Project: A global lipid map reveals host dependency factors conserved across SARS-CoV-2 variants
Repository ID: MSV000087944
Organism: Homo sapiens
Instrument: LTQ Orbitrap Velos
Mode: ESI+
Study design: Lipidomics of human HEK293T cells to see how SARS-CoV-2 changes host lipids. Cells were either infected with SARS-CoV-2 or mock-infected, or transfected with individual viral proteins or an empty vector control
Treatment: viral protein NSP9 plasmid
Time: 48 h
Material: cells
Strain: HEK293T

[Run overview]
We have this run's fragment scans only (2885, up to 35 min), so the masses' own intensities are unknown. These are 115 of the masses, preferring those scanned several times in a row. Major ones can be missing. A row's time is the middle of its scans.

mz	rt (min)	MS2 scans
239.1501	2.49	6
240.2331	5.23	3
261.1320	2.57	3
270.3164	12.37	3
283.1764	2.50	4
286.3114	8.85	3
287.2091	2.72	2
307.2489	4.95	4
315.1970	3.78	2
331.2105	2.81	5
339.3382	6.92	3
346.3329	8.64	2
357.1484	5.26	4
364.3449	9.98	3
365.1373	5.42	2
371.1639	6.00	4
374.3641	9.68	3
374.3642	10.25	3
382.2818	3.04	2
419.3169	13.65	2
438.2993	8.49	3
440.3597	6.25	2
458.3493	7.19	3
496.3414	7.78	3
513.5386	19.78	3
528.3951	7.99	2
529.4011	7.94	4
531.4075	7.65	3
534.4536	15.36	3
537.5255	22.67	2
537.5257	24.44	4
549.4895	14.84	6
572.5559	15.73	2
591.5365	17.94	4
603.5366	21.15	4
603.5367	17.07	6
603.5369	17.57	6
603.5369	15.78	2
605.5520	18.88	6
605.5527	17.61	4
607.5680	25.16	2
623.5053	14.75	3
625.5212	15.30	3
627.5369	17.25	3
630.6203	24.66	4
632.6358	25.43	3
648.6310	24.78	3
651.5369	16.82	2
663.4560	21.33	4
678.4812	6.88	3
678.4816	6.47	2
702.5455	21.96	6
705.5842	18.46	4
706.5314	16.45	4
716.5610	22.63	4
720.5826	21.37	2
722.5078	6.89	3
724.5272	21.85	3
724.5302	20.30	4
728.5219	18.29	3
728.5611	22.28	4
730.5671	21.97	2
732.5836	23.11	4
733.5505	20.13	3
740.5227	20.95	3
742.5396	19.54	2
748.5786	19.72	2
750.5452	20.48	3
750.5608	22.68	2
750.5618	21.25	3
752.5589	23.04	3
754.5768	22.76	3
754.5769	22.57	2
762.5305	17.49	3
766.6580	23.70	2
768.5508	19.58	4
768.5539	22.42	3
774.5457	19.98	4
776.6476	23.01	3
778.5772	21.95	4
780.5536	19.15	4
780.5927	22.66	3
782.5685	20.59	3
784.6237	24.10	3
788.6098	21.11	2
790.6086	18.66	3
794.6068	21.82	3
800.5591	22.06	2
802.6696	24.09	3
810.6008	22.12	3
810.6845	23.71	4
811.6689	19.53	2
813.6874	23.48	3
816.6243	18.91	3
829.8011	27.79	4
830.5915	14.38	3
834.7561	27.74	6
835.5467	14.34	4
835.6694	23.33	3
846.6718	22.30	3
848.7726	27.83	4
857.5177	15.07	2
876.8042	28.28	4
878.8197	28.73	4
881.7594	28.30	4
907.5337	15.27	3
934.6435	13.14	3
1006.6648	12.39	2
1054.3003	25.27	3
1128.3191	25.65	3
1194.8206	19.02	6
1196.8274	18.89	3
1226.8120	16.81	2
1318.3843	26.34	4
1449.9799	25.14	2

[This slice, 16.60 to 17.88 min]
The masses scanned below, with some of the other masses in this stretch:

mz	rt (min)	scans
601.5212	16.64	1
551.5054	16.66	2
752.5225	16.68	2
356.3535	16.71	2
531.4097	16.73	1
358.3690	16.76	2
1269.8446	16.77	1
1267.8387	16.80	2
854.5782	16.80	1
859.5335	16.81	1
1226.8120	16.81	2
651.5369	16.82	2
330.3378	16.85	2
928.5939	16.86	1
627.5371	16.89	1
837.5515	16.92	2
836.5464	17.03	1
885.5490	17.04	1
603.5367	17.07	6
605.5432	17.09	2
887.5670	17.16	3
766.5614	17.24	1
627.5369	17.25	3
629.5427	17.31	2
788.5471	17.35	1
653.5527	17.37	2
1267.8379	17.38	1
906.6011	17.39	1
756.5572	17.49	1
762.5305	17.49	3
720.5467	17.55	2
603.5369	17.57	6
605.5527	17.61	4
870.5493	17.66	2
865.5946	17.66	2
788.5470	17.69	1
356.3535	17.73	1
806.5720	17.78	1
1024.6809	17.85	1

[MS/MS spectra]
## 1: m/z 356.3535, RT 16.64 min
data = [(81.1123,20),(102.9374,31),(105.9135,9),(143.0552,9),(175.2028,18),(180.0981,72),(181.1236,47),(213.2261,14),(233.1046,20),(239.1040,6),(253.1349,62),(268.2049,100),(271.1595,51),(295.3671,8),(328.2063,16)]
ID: Best ion formula, uncertain: C22H46NO2+. Some main peaks are unassigned, so the spectrum may be mixed.

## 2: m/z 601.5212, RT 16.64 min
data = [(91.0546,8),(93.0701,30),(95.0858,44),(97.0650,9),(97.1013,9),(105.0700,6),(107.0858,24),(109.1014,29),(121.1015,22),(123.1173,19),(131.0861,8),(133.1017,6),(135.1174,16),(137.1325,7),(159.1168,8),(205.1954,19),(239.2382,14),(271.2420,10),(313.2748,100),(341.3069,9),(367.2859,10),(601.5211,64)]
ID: Best ion formula, uncertain: C39H69O4+.
Fragment ions:
91.0546 C7H7+
93.0701 C7H9+
95.0858 C7H11+
97.0650 C6H9O+
97.1013 C7H13+
105.0700 C8H9+
107.0858 C8H11+
109.1014 C8H13+
121.1015 C9H13+
123.1173 C9H15+
131.0861 C10H11+
133.1017 C10H13+
135.1174 C10H15+
137.1325 C10H17+
159.1168 C12H15+
205.1954 C15H25+
239.2382 C16H31O+
313.2748 C19H37O3+
341.3069 C21H41O3+
367.2859 C22H39O4+
601.5211 C39H69O4+ (precursor)

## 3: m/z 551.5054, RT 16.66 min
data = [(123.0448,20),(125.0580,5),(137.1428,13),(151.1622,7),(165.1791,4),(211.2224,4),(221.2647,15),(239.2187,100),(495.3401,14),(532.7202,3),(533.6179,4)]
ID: Ion formula C35H67O4+; adduct and structure open. A better scan would help confirm this.

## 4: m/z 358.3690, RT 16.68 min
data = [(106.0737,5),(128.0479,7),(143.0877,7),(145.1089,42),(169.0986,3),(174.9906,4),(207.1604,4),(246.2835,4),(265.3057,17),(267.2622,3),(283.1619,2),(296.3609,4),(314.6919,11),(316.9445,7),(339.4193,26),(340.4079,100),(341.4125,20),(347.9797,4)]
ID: Ion formula C22H48NO2+; adduct and structure open. A better scan would help confirm this. Some main peaks are unassigned, so the spectrum may be mixed.

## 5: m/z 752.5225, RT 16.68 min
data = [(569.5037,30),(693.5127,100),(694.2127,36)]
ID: A weak lead: PC 32:2, C40H76NO8P, [M+Na]+. Estimated probability 0.54.
Fragment ions:
693.5127 C40H72NO6P+•

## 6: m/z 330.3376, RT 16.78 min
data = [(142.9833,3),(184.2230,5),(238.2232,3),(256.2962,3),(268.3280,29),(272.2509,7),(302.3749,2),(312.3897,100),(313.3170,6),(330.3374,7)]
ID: Best ion formula, uncertain: C20H44NO2+. Some main peaks are unassigned, so the spectrum may be mixed.

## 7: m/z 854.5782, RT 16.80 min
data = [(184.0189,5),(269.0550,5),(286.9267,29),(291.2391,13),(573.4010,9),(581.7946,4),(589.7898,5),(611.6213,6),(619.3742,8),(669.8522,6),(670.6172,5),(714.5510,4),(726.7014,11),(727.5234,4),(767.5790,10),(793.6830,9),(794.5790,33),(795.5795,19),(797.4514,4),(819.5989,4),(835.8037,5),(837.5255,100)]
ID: Best ion formula, uncertain: C43H85NO13P+. A better scan would help confirm this. Some main peaks are unassigned, so the spectrum may be mixed.

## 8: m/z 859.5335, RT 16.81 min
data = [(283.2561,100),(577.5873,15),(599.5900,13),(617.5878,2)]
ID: C43H81NaO13P+; most likely C43H81O13P as [M+Na]+. No structure assigned. A better scan would help confirm this. Estimated probability 0.76.

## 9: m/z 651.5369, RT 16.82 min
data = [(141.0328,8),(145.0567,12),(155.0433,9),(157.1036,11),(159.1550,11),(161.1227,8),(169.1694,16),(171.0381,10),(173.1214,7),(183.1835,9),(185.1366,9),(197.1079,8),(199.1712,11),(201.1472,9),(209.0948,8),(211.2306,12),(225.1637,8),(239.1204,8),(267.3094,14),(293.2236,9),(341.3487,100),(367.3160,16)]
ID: Best ion formula, uncertain: C43H71O4+. Some main peaks are unassigned, so the spectrum may be mixed.

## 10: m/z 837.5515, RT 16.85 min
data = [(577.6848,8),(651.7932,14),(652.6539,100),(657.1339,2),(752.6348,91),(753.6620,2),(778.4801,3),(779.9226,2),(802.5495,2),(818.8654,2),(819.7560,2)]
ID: Best ion formula, uncertain: C43H82O13P+. Another ion of the same compound would help confirm this. Some main peaks are unassigned, so the spectrum may be mixed.

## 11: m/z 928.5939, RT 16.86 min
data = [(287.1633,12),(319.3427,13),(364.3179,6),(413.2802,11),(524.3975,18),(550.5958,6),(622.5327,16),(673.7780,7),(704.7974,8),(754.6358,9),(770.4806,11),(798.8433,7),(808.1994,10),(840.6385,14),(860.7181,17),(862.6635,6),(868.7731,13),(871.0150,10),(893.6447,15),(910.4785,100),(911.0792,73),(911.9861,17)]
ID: Best ion formula, uncertain: C49H87NO13P+.

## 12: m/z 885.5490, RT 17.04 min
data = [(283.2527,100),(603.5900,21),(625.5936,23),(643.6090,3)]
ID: Best ion formula, uncertain: C45H83NaO13P+. A better scan would help confirm this. Estimated probability 0.72.
Fragment ions:
603.5900 C44H75+
625.5936 C43H77O2+

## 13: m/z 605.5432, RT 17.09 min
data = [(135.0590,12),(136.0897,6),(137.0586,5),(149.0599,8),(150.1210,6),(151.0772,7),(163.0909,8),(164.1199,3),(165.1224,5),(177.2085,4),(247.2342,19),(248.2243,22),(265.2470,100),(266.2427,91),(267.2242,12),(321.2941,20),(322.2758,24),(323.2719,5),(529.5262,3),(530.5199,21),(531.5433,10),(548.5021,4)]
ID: Best ion formula, uncertain: C39H71O4+. What was isolated is the M+2 isotope of that ion.

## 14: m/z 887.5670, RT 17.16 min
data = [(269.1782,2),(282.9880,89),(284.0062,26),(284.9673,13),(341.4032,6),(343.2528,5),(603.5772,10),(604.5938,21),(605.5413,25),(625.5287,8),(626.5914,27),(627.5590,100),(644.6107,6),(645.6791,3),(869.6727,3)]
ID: Probably PI 38:4, C47H83O13P, as [M+H]+. A better scan would help confirm this. Estimated probability 0.71.
Fragment ions:
627.5590 C38H75O6+

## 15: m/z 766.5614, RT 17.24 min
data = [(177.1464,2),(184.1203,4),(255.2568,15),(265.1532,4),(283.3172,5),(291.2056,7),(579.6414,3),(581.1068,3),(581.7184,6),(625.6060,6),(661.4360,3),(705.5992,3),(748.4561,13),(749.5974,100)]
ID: Best ion formula, uncertain: C40H81NO10P+. Some main peaks are unassigned, so the spectrum may be mixed.

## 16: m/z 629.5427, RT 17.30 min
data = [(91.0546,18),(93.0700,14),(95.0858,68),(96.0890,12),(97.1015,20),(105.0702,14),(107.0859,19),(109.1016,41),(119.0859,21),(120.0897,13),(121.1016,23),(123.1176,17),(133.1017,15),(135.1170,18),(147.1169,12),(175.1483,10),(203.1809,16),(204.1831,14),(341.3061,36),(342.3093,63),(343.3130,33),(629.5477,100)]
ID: Small ions: 135.1170 C10H15+, 133.1017 C10H13+, 123.1176 C9H15+, 121.1016 C9H13+, 119.0859 C9H11+, 109.1016 C8H13+, 107.0859 C8H11+, 105.0702 C8H9+, 97.1015 C7H13+, 95.0858 C7H11+, 93.0700 C7H9+, 91.0546 C7H7+.

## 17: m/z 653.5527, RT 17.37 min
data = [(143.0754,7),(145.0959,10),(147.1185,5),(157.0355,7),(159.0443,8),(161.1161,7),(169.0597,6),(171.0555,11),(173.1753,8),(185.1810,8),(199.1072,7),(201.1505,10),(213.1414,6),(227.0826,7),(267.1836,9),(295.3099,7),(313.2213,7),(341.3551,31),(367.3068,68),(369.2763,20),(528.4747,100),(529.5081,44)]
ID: Ion formula C43H73O4+; adduct and structure open. A better scan would help confirm this. Some main peaks are unassigned, so the spectrum may be mixed.

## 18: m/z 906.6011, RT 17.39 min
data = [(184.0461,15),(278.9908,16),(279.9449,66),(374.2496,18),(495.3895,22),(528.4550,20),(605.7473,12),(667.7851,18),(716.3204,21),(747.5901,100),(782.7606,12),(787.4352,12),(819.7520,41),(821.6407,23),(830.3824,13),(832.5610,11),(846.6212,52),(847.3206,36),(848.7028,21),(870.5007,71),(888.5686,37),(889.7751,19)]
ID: Best ion formula, uncertain: C47H87NO13P+. What was isolated is the M+2 isotope of that ion.

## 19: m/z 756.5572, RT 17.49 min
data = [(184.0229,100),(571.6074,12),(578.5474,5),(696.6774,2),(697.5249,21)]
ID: Best ion formula, uncertain: C42H79NO8P+.

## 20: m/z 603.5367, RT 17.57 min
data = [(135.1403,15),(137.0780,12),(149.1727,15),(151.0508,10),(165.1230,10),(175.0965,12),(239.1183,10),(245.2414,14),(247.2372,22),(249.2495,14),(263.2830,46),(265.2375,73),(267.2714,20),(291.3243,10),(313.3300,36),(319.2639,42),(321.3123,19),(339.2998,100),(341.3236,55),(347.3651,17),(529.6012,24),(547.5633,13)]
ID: Best ion formula, uncertain: C39H71O4+. Some main peaks are unassigned, so the spectrum may be mixed.

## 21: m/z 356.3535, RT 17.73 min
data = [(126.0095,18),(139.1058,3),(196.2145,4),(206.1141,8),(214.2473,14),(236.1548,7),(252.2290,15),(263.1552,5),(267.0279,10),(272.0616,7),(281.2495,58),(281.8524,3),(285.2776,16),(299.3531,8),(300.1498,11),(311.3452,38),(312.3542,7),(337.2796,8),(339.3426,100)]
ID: Best ion formula, uncertain: C22H46NO2+. Some main peaks are unassigned, so the spectrum may be mixed.

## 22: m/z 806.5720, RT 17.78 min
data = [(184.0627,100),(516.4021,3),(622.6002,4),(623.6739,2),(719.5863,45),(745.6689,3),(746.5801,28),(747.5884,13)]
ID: Best ion formula, uncertain: C46H81NO8P+. Some main peaks are unassigned, so the spectrum may be mixed.

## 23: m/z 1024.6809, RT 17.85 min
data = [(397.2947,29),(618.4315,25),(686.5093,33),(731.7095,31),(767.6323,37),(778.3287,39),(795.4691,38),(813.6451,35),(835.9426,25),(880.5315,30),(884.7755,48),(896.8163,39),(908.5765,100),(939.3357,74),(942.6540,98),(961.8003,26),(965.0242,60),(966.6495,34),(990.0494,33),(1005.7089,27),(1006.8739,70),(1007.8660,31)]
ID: Best ion formula, uncertain: C52H98NO18+. A better scan would help confirm this.

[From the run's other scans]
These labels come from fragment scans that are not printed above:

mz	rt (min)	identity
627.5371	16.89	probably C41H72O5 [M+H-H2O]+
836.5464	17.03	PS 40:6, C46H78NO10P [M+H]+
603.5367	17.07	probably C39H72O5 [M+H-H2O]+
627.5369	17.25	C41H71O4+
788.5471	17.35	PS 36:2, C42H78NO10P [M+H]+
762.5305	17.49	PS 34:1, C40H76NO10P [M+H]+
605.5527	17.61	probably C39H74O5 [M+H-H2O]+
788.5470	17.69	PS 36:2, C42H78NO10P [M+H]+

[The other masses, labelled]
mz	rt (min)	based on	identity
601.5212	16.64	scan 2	tentatively C39H69O4+
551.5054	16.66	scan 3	probably C35H67O4+
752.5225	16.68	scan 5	tentatively PC 32:2, C40H76NO8P [M+Na]+
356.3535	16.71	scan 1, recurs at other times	tentatively C22H46NO2+ (the spectrum may be mixed) (perhaps background, or a peak's tail)
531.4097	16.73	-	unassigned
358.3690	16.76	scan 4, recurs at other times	probably C22H48NO2+ (the spectrum may be mixed) (perhaps background, or a peak's tail)
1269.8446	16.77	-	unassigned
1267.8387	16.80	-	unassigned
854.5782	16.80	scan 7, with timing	probably [M+NH4]+ of the molecule that gives 859.5335 (C43H81O13P)
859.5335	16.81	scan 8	probably C43H81O13P [M+Na]+
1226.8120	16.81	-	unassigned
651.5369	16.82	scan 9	tentatively C43H71O4+ (the spectrum may be mixed)
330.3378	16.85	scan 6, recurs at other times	tentatively C20H44NO2+ (the spectrum may be mixed) (perhaps background, or a peak's tail)
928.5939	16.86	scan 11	tentatively C49H87NO13P+
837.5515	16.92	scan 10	tentatively C43H82O13P+ (the spectrum may be mixed)
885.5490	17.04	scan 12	tentatively C45H83NaO13P+
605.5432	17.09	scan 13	perhaps an isotope peak of C39H71O4+
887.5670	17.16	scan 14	likely PI 38:4, C47H83O13P [M+H]+
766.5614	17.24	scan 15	tentatively C40H81NO10P+ (the spectrum may be mixed)
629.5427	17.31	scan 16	unassigned
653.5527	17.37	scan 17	probably C43H73O4+ (the spectrum may be mixed)
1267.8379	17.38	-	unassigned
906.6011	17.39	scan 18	perhaps an isotope peak of C47H87NO13P+
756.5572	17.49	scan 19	tentatively C42H79NO8P+
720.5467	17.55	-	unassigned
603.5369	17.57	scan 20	tentatively C39H71O4+ (the spectrum may be mixed)
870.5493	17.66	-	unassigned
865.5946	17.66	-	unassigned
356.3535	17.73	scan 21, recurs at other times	tentatively C22H46NO2+ (the spectrum may be mixed) (perhaps background, or a peak's tail)
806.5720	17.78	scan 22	tentatively C46H81NO8P+ (the spectrum may be mixed)
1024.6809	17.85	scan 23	tentatively C52H98NO18+

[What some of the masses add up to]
- At 16.81 min, 2 masses probably come from one molecule, C43H81O13P: 859.5335 [M+Na]+ and 854.5782 [M+NH4]+.